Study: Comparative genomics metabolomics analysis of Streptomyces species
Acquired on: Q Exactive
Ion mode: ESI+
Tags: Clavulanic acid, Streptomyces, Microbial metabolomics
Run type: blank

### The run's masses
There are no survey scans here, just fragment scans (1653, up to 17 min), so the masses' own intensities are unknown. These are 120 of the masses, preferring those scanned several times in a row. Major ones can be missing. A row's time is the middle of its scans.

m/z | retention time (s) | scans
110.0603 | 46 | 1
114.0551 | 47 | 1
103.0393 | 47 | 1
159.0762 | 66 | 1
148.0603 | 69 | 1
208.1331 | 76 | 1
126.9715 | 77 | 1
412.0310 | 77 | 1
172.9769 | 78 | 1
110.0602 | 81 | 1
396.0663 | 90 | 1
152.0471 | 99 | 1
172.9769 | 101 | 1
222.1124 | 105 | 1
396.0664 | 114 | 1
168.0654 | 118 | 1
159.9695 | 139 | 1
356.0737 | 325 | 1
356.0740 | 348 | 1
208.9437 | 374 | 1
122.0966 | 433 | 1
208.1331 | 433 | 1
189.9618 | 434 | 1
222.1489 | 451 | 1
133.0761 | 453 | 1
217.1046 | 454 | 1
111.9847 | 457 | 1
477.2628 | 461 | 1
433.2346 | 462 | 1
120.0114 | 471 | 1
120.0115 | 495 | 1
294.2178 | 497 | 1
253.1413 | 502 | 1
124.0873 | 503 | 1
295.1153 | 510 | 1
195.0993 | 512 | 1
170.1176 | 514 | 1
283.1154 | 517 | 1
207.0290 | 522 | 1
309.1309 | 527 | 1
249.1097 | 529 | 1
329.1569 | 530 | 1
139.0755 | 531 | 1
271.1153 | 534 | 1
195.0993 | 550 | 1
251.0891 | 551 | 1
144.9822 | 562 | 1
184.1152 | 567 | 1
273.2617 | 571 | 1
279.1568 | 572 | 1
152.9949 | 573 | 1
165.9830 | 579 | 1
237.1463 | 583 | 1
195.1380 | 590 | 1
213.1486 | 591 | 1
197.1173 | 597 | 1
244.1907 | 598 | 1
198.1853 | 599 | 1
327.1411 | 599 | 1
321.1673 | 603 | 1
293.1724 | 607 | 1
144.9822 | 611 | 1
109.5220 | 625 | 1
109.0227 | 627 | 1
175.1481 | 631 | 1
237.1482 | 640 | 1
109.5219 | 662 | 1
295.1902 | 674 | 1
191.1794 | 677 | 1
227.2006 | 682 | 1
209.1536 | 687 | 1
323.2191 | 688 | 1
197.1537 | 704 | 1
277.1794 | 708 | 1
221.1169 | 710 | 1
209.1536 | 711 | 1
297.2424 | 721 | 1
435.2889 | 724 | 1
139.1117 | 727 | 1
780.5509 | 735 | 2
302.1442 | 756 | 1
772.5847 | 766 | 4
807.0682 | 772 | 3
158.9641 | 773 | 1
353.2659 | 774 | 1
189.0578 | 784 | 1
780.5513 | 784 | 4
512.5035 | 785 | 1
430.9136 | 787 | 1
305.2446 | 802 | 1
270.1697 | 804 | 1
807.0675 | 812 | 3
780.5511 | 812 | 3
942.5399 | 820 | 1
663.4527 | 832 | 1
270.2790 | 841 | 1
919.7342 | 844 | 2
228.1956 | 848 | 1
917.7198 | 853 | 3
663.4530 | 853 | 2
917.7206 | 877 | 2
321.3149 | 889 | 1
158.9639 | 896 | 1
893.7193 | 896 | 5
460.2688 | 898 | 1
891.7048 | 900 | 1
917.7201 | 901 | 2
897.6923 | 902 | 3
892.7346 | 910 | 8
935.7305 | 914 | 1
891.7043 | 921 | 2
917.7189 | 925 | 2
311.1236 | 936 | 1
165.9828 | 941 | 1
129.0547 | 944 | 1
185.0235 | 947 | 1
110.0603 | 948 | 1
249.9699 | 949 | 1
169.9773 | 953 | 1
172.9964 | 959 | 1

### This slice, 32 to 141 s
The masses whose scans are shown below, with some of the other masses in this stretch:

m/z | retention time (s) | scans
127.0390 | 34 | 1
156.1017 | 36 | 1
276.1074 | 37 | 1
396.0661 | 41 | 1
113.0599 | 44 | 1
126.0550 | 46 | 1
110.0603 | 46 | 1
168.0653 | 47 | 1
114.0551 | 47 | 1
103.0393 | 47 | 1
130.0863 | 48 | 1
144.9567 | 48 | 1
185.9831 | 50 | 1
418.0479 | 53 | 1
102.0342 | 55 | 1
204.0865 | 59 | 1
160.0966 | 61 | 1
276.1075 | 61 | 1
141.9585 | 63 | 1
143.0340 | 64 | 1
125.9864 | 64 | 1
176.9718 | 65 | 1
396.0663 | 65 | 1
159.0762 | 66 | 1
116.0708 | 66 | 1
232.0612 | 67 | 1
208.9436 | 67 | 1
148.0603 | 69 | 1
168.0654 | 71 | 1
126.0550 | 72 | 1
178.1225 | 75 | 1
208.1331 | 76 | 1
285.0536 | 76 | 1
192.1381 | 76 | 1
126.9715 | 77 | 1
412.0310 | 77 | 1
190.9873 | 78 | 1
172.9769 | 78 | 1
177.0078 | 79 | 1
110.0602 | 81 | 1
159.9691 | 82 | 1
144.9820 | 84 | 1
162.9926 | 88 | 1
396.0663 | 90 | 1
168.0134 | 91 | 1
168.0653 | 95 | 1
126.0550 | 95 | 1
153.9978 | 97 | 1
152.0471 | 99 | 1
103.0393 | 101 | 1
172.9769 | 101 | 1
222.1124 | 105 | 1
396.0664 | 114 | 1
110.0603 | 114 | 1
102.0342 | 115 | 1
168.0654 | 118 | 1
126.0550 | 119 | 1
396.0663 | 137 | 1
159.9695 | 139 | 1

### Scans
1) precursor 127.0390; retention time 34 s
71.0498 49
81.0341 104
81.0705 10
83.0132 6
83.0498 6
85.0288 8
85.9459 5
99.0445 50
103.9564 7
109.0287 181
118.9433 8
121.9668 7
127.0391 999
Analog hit: patulin | O=C1C=C2C(=CCOC2O)O1 | [M+H]+ | delta -27.9949 | -CO. So [M+H]+ of C6H6O3. The formula is firmer than the structure.
Assigned peaks:
  71.0498 C4H7O+ loss of C2O2
  81.0341 C5H5O+ loss of CH2O2
  83.0132 C4H3O2+ loss of C2H4O
  83.0498 C5H7O+ loss of CO2
  85.0288 C4H5O2+ loss of C2H2O
  99.0445 C5H7O2+ loss of CO
  109.0287 C6H5O2+ loss of H2O
  127.0391 precursor

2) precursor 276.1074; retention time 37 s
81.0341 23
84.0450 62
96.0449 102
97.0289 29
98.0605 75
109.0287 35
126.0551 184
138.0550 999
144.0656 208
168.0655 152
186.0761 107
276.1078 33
[M+H-H2O]+ of C11H19NO8, probably N-Acetylmuramic Acid, CC(=O)NC1C(O)OC(CO)C(O)C1OC(C)C(=O)O. Confidence 0.77. Likely class: Organooxygen compounds.
Ranked candidates:
  N-Acetylmuramic Acid, CC(=O)NC1C(O)OC(CO)C(O)C1OC(C)C(=O)O as [M+H-H2O]+: 77%
  CC(O)=NC1C2OCC(O2)C(O)C1OC(C)C(=O)O as [M+H]+: 13%
  other: 10%
Assigned peaks:
  84.0450 C4H6NO+
  96.0449 C5H6NO+
  98.0605 C5H8NO+
  126.0551 C6H8NO2+
  138.0550 C7H8NO2+
  144.0656 C6H10NO3+
  168.0655 C8H10NO3+
  186.0761 C8H12NO4+ loss of C3H6O3
  276.1078 precursor

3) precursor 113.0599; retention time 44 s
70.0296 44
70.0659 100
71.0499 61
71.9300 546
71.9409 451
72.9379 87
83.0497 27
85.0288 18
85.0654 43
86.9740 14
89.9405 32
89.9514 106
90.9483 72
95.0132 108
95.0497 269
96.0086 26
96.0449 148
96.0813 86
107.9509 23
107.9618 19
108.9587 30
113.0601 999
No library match. Formula: undetermined. Mass differences fit H2O to 95.0497, C2H2O to 71.0499. Fragments with one fitting formula: 95.0497 C6H7O+, 85.0654 C5H9O+, 71.0499 C4H7O+.

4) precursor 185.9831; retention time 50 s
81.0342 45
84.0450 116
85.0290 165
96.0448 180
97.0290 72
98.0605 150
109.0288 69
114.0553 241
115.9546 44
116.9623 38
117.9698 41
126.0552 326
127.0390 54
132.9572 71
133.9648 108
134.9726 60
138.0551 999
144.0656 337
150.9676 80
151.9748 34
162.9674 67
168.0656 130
Likely inorganic or metal-containing ion. A better scan would help confirm this. Confidence 0.78.

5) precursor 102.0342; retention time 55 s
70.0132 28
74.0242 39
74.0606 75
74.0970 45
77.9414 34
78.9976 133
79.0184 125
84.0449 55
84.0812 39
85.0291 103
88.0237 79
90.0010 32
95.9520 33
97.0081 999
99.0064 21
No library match. Formula: undetermined.

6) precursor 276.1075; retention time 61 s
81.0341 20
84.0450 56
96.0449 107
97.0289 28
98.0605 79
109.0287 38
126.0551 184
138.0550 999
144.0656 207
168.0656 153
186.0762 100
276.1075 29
[M+H-H2O]+ of C11H19NO8, probably N-Acetylmuramic Acid, CC(=O)NC1C(O)OC(CO)C(O)C1OC(C)C(=O)O. Confidence 0.77. Likely class: Organooxygen compounds.
Ranked candidates:
  N-Acetylmuramic Acid, CC(=O)NC1C(O)OC(CO)C(O)C1OC(C)C(=O)O as [M+H-H2O]+: 77%
  CC(O)=NC1C2OCC(O2)C(O)C1OC(C)C(=O)O as [M+H]+: 13%
  other: 10%
Assigned peaks:
  84.0450 C4H6NO+
  96.0449 C5H6NO+
  98.0605 C5H8NO+
  126.0551 C6H8NO2+
  138.0550 C7H8NO2+
  144.0656 C6H10NO3+
  168.0656 C8H10NO3+
  186.0762 C8H12NO4+ loss of C3H6O3
  276.1075 precursor

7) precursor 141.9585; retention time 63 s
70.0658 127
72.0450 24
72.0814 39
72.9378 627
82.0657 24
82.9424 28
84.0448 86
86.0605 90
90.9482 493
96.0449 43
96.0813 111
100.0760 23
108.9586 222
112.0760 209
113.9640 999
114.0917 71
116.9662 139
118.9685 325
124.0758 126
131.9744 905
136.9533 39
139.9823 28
Likely inorganic or metal-containing ion. Confidence 0.80.

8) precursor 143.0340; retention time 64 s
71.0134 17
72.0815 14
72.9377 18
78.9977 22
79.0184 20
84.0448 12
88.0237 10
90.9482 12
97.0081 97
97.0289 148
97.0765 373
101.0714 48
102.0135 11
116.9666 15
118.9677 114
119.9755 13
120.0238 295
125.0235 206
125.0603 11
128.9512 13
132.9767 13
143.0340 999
Likely formula C6H6O4 ([M+H]+, ion C6H7O4+).

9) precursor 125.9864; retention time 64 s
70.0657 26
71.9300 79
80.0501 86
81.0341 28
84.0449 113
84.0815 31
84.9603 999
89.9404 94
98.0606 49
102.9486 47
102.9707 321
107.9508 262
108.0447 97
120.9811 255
Likely inorganic or metal-containing ion. Confidence 0.80.

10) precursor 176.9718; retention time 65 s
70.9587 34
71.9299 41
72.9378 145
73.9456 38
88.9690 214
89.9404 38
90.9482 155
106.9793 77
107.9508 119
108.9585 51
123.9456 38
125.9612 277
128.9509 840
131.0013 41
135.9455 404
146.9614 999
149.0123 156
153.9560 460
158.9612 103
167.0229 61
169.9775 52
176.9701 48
Likely inorganic or metal-containing ion. Confidence 0.80.

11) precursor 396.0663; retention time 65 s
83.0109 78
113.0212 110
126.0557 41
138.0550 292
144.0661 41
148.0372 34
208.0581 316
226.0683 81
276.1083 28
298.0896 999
Ion formula C11H20NNaO11P+; adduct and structure open.

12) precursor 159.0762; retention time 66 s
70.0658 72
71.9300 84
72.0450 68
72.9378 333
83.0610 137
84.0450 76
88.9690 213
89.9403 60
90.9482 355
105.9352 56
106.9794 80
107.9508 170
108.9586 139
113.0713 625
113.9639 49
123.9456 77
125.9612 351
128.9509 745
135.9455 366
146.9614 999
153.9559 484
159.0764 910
Ion formula C6H11N2O3+; adduct and structure open. Much of the strong signal is not assigned to this ion.

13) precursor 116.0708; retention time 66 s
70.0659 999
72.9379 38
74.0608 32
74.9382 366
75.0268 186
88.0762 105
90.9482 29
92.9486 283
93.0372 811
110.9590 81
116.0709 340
[M+H]+ of C5H9NO2, probably Proline, O=C(O)C1CCCN1. Much of the strong signal is not assigned to this ion.

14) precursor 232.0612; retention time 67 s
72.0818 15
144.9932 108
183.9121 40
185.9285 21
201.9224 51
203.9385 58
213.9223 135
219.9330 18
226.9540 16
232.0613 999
Tentative composition C7H15NNaO4S+.

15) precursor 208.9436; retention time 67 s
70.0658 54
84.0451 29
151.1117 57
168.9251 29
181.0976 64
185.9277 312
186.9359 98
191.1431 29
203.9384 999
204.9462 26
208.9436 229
Likely inorganic or metal-containing ion. Confidence 0.80.

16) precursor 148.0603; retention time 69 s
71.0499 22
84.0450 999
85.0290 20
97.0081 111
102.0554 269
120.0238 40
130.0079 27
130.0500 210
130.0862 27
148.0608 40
[M+H]+ of glutamic acid (C5H9NO4); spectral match. NC(CCC(=O)O)C(=O)O.
Assigned peaks:
  84.0450 C4H6NO+ loss of CH2O2 + H2O
  85.0290 C4H5O2+ loss of CH5NO2
  102.0554 C4H8NO2+ loss of CH2O2
  130.0500 C5H8NO3+ loss of H2O
  148.0608 precursor

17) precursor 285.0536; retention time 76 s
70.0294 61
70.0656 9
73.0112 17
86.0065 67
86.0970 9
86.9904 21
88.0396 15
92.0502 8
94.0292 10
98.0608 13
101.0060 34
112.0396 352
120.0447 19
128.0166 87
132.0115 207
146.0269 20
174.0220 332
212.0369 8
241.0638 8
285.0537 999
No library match. Formula: undetermined. Fragments with one fitting formula: 120.0447 C7H6NO+, 112.0396 C5H6NO2+, 70.0294 C3H4NO+.

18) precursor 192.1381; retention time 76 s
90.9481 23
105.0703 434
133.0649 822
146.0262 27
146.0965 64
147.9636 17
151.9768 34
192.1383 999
Ion formula C12H18NO+; adduct and structure open. Confidence 1.00.
Ranked candidates for C12H18NO [M]+:
  (4-acetylphenyl)methyl-trimethylazanium, CC(=O)c1ccc(C[N+](C)(C)C)cc1: 27%
  other: 73%
Assigned peaks:
  105.0703 C8H9+ loss of C4H9NO
  133.0649 C9H9O+ loss of C3H9N
  146.0965 C10H12N+ loss of C2H6O
  192.1383 precursor

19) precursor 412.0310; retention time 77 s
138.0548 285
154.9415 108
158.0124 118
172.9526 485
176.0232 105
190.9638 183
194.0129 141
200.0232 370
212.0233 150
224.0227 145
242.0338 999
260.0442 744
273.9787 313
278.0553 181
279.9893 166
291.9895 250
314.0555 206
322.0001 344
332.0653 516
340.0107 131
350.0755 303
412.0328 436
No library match. Ranked ion formulas (unconfirmed): C13H16KN3O8P+ 0.19. Mass differences fit HPO3 to 332.0653, H3PO4 to 314.0555, C5H8O4 to 279.9893.

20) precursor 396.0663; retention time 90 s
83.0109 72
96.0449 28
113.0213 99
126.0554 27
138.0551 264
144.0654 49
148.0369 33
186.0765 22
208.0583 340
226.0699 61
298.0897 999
Ion formula C11H20NNaO11P+; adduct and structure open.

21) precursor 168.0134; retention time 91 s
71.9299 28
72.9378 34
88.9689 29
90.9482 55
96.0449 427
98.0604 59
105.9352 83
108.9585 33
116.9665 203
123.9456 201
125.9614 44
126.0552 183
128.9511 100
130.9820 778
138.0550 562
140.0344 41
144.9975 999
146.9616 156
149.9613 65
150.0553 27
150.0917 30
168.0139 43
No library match. Formula: undetermined. Fragments with one fitting formula: 96.0449 C5H6NO+.

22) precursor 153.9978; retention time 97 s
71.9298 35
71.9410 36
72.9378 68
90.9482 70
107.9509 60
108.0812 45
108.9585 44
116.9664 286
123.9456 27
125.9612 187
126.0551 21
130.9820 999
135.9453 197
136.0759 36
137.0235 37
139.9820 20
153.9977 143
Likely inorganic or metal-containing ion. A better scan would help confirm this. Confidence 0.78.

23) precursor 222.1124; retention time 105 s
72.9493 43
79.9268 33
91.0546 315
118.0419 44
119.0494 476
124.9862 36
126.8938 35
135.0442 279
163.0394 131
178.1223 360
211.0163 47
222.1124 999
Ion formula C12H16NO3+; adduct and structure open. Confidence 1.00.
Assigned peaks:
  91.0546 C7H7+
  119.0494 C8H7O+
  135.0442 C8H7O2+ loss of C4H9NO
  163.0394 C9H7O3+ loss of C3H9N
  222.1124 precursor

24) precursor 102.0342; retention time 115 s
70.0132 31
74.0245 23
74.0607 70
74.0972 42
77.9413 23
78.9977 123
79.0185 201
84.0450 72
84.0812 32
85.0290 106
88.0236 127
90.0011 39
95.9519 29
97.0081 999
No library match. Formula: undetermined.

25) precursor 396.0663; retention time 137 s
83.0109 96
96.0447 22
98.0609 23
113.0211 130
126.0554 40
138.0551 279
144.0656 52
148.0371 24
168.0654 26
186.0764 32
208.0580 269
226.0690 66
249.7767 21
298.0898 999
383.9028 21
Ion formula C11H20NNaO11P+; adduct and structure open.

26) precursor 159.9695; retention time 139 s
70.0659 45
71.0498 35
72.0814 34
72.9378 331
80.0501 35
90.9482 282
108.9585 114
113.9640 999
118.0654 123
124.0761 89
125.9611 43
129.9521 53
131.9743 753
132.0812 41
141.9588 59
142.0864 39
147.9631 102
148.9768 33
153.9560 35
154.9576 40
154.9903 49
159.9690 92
Likely inorganic or metal-containing ion. Confidence 0.80.

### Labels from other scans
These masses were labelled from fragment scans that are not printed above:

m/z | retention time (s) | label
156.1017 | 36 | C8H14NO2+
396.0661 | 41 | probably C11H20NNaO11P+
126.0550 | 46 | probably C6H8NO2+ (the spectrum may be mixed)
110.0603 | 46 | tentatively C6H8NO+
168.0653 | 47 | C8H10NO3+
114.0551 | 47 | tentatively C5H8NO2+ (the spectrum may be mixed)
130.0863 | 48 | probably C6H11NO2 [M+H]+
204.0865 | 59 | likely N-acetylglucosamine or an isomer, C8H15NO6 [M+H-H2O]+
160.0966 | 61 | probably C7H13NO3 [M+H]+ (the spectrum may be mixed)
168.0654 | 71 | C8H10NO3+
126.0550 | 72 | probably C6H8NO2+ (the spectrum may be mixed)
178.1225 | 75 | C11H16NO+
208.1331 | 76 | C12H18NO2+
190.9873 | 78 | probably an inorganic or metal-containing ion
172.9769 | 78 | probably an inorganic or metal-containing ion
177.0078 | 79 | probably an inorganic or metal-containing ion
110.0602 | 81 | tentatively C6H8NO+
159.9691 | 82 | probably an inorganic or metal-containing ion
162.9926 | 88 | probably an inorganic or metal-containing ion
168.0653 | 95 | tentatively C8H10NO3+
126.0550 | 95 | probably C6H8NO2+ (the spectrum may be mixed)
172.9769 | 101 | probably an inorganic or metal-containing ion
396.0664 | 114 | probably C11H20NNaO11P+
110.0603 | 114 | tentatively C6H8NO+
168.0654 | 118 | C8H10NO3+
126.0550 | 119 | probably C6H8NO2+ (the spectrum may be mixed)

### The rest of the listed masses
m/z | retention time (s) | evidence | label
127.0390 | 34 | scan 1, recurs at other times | probably C6H6O3 [M+H]+ (perhaps background, or a peak's tail)
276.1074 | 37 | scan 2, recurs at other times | likely N-Acetylmuramic Acid, C11H19NO8 [M+H-H2O]+ (perhaps background, or a peak's tail)
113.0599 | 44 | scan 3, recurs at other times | unknown (perhaps background, or a peak's tail)
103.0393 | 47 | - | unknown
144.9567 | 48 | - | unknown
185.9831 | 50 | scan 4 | probably an inorganic or metal-containing ion
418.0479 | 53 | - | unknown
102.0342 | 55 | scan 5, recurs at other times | unknown (perhaps background, or a peak's tail)
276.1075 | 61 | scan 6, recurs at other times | likely N-Acetylmuramic Acid, C11H19NO8 [M+H-H2O]+ (perhaps background, or a peak's tail)
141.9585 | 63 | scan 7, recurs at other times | probably an inorganic or metal-containing ion (perhaps background, or a peak's tail)
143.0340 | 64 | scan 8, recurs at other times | probably C6H6O4 [M+H]+ (perhaps background, or a peak's tail)
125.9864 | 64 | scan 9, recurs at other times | probably an inorganic or metal-containing ion (perhaps background, or a peak's tail)
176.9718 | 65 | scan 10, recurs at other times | probably an inorganic or metal-containing ion (perhaps background, or a peak's tail)
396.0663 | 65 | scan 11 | probably C11H20NNaO11P+
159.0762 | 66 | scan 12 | probably C6H11N2O3+ (the spectrum may be mixed)
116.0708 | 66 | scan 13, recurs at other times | likely Proline, C5H9NO2 [M+H]+ (the spectrum may be mixed) (perhaps background, or a peak's tail)
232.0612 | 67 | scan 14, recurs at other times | tentatively C7H15NNaO4S+ (perhaps background, or a peak's tail)
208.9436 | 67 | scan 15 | probably an inorganic or metal-containing ion
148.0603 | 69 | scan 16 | putatively glutamic acid, C5H9NO4 [M+H]+
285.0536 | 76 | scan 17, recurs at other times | unknown (perhaps background, or a peak's tail)
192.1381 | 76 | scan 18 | C12H18NO+
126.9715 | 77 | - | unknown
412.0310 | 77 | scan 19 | unknown
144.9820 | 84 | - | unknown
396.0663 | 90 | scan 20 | probably C11H20NNaO11P+
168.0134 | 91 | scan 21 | unknown
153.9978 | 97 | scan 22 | probably an inorganic or metal-containing ion
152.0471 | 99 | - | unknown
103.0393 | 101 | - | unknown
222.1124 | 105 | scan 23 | C12H16NO3+
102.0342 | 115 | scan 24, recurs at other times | unknown (perhaps background, or a peak's tail)
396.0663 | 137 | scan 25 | probably C11H20NNaO11P+
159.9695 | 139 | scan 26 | probably an inorganic or metal-containing ion